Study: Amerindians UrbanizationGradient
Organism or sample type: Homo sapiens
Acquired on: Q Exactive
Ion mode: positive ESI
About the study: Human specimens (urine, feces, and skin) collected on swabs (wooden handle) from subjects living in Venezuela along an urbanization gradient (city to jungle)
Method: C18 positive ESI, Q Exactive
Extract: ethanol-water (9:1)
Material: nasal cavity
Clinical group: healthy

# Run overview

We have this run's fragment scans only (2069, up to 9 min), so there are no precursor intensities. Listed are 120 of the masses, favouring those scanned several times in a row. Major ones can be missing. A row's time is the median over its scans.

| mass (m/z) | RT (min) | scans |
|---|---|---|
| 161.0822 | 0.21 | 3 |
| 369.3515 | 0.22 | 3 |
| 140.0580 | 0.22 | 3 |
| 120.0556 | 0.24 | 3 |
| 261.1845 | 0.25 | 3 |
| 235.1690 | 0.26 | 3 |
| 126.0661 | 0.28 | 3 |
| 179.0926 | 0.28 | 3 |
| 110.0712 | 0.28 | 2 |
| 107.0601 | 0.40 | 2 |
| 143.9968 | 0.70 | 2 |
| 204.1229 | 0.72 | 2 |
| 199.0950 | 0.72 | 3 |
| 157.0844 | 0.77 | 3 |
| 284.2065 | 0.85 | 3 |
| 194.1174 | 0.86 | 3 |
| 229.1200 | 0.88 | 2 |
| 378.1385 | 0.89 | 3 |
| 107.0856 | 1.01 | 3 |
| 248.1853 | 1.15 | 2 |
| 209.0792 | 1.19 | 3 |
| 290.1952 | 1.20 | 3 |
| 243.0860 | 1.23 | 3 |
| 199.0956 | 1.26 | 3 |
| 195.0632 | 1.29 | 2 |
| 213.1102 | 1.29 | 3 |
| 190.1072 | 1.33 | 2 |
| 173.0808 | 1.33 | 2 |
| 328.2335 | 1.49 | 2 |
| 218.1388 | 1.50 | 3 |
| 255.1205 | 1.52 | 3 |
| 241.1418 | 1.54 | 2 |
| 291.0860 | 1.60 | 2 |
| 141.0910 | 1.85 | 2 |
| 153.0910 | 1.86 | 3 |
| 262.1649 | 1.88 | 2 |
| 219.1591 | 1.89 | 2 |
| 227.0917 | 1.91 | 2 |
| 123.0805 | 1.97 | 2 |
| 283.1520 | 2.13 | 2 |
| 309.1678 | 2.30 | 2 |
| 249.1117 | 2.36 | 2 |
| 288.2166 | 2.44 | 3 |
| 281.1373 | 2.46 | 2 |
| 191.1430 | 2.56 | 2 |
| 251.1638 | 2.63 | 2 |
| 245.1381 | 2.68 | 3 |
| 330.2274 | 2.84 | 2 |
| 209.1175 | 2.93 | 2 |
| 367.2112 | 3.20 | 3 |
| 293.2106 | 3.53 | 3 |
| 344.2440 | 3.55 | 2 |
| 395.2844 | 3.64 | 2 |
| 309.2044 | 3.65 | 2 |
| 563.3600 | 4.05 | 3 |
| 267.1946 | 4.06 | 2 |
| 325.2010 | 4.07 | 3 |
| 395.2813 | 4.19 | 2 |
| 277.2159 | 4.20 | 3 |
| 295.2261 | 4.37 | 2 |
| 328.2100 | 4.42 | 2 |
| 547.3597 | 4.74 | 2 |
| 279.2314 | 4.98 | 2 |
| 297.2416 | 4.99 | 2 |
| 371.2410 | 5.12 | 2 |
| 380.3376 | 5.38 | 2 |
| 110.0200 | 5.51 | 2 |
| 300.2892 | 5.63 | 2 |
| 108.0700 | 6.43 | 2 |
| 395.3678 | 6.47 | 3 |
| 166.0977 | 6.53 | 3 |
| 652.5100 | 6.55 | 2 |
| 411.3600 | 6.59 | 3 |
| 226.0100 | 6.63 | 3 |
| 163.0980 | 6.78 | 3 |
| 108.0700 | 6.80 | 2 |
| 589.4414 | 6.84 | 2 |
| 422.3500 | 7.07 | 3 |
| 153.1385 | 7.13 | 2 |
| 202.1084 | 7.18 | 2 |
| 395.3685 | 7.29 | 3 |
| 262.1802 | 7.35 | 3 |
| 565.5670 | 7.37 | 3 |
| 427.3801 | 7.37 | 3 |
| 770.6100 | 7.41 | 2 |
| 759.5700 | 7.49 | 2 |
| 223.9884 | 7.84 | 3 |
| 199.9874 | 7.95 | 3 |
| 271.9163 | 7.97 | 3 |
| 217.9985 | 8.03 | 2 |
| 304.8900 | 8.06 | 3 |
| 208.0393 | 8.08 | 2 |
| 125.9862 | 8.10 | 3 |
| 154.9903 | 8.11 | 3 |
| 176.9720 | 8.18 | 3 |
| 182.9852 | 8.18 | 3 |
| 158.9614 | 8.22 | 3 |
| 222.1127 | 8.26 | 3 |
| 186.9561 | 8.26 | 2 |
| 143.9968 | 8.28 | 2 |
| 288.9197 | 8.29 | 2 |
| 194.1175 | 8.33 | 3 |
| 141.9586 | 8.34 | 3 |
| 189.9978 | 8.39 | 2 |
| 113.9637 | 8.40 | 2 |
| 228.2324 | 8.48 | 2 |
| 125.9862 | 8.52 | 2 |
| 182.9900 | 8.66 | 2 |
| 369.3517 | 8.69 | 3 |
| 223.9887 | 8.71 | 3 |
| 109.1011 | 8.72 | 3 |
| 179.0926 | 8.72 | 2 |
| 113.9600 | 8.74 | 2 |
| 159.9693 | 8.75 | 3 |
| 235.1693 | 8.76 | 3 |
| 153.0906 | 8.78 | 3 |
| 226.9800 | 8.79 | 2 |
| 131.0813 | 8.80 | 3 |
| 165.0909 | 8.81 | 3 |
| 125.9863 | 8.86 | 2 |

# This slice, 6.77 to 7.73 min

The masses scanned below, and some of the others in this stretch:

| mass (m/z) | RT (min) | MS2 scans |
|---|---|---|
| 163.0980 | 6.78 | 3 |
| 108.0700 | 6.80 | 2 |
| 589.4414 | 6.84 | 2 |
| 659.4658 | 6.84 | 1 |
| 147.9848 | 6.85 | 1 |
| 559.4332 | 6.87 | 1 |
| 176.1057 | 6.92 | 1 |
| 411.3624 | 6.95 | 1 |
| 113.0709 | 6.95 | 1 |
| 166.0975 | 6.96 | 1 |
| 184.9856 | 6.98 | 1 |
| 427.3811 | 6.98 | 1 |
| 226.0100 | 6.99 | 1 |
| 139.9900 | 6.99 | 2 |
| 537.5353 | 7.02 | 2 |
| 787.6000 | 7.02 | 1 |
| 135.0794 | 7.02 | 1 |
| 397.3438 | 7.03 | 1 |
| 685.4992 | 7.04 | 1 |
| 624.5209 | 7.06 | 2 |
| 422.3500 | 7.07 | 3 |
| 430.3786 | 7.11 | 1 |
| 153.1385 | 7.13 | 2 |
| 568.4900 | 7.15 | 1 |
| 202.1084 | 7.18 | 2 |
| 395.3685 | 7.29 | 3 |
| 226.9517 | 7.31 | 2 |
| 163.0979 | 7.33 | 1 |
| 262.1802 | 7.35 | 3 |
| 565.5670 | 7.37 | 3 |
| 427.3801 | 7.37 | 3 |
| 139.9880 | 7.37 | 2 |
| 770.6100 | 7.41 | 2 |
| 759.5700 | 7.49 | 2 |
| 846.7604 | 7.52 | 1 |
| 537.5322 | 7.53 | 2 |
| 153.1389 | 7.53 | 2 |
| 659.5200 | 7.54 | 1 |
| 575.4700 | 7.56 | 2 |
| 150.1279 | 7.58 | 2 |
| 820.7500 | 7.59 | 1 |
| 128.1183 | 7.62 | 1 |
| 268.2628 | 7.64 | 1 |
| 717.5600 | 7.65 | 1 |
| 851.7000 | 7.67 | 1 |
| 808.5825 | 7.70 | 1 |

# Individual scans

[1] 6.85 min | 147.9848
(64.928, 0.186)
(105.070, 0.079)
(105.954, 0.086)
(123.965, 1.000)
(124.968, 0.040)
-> Likely inorganic or metal-containing ion. Confidence 0.80.

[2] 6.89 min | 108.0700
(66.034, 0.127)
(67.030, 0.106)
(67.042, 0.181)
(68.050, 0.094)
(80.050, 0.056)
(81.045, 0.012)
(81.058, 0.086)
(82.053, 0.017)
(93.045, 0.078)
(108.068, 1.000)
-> Small ions: 93.045 C5H5N2+, 81.045 C4H5N2+, 80.050 C5H6N+, 68.050 C4H6N+, 67.030 C3H3N2+, 66.034 C4H4N+.

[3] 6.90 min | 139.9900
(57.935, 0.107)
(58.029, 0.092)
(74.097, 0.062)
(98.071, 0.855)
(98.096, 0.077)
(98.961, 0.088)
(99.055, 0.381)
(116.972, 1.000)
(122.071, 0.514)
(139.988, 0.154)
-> Unassigned.

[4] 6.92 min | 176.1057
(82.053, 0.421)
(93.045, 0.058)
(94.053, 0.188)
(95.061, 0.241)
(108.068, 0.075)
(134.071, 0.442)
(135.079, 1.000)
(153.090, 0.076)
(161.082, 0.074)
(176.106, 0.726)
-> Unassigned.

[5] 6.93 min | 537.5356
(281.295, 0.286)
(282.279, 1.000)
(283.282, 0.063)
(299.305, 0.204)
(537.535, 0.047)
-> Tentatively N-[2-(hexadecanoylamino)ethyl]hexadecanamide, CCCCCCCCCCCCCCCC(=O)NCCNC(=O)CCCCCCCCCCCCCCC or a related isomer (C34H68N2O2, [M+H]+). Confidence 0.68. Class: Fatty Acyls.
Fragment ions: 281.295 C18H37N2+; 282.279 C18H36NO+; 299.305 C18H39N2O+; 537.535 C34H69N2O2+ precursor

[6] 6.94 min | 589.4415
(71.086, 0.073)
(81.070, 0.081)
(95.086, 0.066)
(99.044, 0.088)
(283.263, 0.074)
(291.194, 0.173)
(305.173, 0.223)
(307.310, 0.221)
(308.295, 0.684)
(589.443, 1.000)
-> Small ions: 95.086 C7H11+, 81.070 C6H9+, 71.086 C5H11+. Tentative formulas, best first: C31H61N2O8+ 0.25.

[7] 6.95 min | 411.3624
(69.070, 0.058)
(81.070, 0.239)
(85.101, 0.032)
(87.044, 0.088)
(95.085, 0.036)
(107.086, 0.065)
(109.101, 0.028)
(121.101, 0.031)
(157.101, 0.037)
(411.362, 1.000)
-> Ion C29H47O+, likely [M+H]+ of C29H46O; structure open. Confidence 0.79.
Fragment ions: 69.070 C5H9+; 81.070 C6H9+; 85.101 C6H13+; 95.085 C7H11+; 107.086 C8H11+; 109.101 C8H13+; 157.101 C12H13+; 411.362 C29H47O+ precursor
Candidates, with the chance of each: Stigmasta-3,5-dien-7-one, CCC(CCC(C)C1CCC2C3C(=O)C=C4C=CCCC4(C)C3CCC12C)C(C)C as [M+H]+, p=0.32; CCC(CCC(C)C1CCC2C3C(=O)C=C4CC(O)CCC4(C)C3CCC12C)C(C)C as [M+H-H2O]+, p=0.06; Stigmasta-4,6-dien-3-one, CCC(CCC(C)C1CCC2C3C=CC4=CC(=O)CCC4(C)C3CCC12C)C(C)C as [M+H]+, p=0.04; something else, p=0.58

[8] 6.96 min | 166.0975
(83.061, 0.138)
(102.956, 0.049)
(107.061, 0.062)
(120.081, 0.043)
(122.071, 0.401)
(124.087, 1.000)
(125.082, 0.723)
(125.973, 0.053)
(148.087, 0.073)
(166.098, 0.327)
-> Ion C8H12N3O+, likely [M+H]+ of C8H11N3O; structure open. Confidence 0.87.
Fragment ions: 83.061 C4H7N2+ (loss of C4H5NO); 107.061 C6H7N2+ (loss of C2H5NO); 122.071 C6H8N3+ (loss of C2H4O); 124.087 C6H10N3+ (loss of C2H2O); 148.087 C8H10N3+ (loss of H2O); 166.098 C8H12N3O+ precursor
Candidates for C8H11N3O [M+H]+, with the chance of each: N-[(2-methylpyrimidin-4-yl)methyl]acetamide, CC(=O)NCc1ccnc(C)n1, p=0.05; CC(=O)Cc1cnc(C)nc1N (in silico), p=0.05; Cc1ncc(CCC=O)c(N)n1 (in silico), p=0.03; something else, p=0.87

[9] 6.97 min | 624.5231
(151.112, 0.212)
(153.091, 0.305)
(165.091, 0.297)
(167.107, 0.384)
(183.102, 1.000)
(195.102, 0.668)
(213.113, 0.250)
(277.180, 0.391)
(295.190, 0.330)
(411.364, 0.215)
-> Ion formula probably C37H70NO6+. Confidence 0.52.
Fragment ions: 151.112 C10H15O+; 153.091 C9H13O2+; 165.091 C10H13O2+; 167.107 C10H15O2+; 183.102 C10H15O3+; 195.102 C11H15O3+; 213.113 C11H17O4+; 277.180 C17H25O3+; 295.190 C17H27O4+

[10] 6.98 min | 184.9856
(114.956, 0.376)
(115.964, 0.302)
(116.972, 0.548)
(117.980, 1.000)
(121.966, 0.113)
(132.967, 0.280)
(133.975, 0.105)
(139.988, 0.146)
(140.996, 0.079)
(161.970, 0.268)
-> Likely inorganic or metal-containing ion. Confidence 0.80.

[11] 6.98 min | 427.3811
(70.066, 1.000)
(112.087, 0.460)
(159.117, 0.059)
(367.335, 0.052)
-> Small ions: 159.117 C12H15+, 70.066 C4H8N+.

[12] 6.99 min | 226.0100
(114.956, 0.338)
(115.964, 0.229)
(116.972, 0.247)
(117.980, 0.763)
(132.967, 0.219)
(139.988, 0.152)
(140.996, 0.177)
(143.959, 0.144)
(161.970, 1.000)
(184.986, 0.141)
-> Likely inorganic or metal-containing ion. Confidence 0.80.

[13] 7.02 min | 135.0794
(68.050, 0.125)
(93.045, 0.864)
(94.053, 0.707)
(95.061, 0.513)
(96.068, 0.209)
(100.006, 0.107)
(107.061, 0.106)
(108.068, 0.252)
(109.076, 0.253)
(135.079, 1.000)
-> Precursor loses HCN to 108.068. Small ions: 95.061 C5H7N2+, 93.045 C5H5N2+, 68.050 C4H6N+.

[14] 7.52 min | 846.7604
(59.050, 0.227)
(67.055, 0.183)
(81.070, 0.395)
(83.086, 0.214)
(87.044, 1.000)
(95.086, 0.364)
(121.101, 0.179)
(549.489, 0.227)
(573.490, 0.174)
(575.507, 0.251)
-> Ion formula probably C53H100NO6+.
Fragment ions: 59.050 C3H7O+; 67.055 C5H7+; 81.070 C6H9+; 83.086 C6H11+; 87.044 C4H7O2+; 95.086 C7H11+; 549.489 C35H65O4+; 573.490 C37H65O4+; 575.507 C37H67O4+

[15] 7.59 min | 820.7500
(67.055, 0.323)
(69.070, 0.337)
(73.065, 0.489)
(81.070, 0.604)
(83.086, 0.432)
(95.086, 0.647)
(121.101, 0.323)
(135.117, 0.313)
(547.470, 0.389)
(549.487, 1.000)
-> Small ions: 135.117 C10H15+, 95.086 C7H11+, 83.086 C6H11+, 81.070 C6H9+, 73.065 C4H9O+, 69.070 C5H9+, 67.055 C5H7+.

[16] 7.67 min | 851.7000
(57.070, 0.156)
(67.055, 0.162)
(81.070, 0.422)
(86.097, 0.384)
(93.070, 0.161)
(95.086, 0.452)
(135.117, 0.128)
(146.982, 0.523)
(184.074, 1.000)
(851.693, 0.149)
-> Small ions: 135.117 C10H15+, 95.086 C7H11+, 93.070 C7H9+, 86.097 C5H12N+, 81.070 C6H9+, 67.055 C5H7+, 57.070 C4H9+.

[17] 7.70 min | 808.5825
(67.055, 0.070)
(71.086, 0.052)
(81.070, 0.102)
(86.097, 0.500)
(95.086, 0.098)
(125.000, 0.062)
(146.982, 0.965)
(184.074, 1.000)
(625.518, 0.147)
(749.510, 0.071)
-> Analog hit: PC 34:1 | [M+Na]+ | delta +26.0157 | +C2H2. Ion C44H84NNaO8P+, neutral C44H84NO8P. The link is tentative.
Fragment ions: 71.086 C5H11+; 81.070 C6H9+; 86.097 C5H12N+; 95.086 C7H11+; 146.982 C2H5NaO4P+; 749.510 C41H75NaO8P+ (loss of C3H9N)

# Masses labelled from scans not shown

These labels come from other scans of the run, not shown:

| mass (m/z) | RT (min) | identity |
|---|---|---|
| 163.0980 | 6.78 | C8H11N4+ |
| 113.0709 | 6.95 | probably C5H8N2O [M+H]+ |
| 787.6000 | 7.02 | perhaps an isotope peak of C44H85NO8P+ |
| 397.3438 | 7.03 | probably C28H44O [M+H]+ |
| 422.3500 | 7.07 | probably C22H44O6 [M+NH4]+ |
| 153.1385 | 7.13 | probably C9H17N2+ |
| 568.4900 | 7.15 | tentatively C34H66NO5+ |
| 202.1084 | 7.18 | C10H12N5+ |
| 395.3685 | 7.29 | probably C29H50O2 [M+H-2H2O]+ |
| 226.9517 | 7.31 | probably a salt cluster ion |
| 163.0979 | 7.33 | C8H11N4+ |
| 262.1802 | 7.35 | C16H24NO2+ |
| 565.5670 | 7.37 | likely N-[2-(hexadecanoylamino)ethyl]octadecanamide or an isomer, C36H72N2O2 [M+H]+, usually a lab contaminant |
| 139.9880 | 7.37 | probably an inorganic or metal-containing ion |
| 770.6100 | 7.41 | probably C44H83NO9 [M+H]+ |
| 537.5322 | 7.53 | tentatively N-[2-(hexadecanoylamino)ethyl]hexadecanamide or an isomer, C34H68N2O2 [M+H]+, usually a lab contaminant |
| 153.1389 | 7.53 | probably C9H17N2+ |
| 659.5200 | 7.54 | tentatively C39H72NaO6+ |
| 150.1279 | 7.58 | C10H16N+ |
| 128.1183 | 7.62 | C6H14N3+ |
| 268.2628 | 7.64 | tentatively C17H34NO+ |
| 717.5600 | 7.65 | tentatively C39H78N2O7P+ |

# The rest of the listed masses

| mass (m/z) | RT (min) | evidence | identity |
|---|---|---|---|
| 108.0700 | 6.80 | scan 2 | not assigned |
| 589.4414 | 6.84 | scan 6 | not assigned |
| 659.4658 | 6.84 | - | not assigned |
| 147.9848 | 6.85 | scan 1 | probably an inorganic or metal-containing ion |
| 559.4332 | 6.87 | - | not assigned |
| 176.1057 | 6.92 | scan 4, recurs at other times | not assigned (perhaps background, or a peak's tail) |
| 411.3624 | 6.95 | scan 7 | probably C29H46O [M+H]+ |
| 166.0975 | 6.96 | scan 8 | probably C8H11N3O [M+H]+ |
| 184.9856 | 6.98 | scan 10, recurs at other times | probably an inorganic or metal-containing ion (perhaps background, or a peak's tail) |
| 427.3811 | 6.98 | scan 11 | not assigned |
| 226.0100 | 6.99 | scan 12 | probably an inorganic or metal-containing ion |
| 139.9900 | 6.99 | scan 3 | not assigned |
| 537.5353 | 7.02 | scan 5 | tentatively N-[2-(hexadecanoylamino)ethyl]hexadecanamide or an isomer, C34H68N2O2 [M+H]+, usually a lab contaminant |
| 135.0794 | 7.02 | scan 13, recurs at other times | not assigned (perhaps background, or a peak's tail) |
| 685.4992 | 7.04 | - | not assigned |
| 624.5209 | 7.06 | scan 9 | tentatively C37H70NO6+ |
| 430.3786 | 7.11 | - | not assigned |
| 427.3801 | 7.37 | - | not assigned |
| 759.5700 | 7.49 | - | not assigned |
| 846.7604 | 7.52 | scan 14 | tentatively C53H100NO6+ |
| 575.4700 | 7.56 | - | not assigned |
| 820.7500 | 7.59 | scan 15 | not assigned |
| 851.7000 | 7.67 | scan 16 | not assigned |
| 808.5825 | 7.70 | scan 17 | probably C44H84NO8P [M+Na]+ |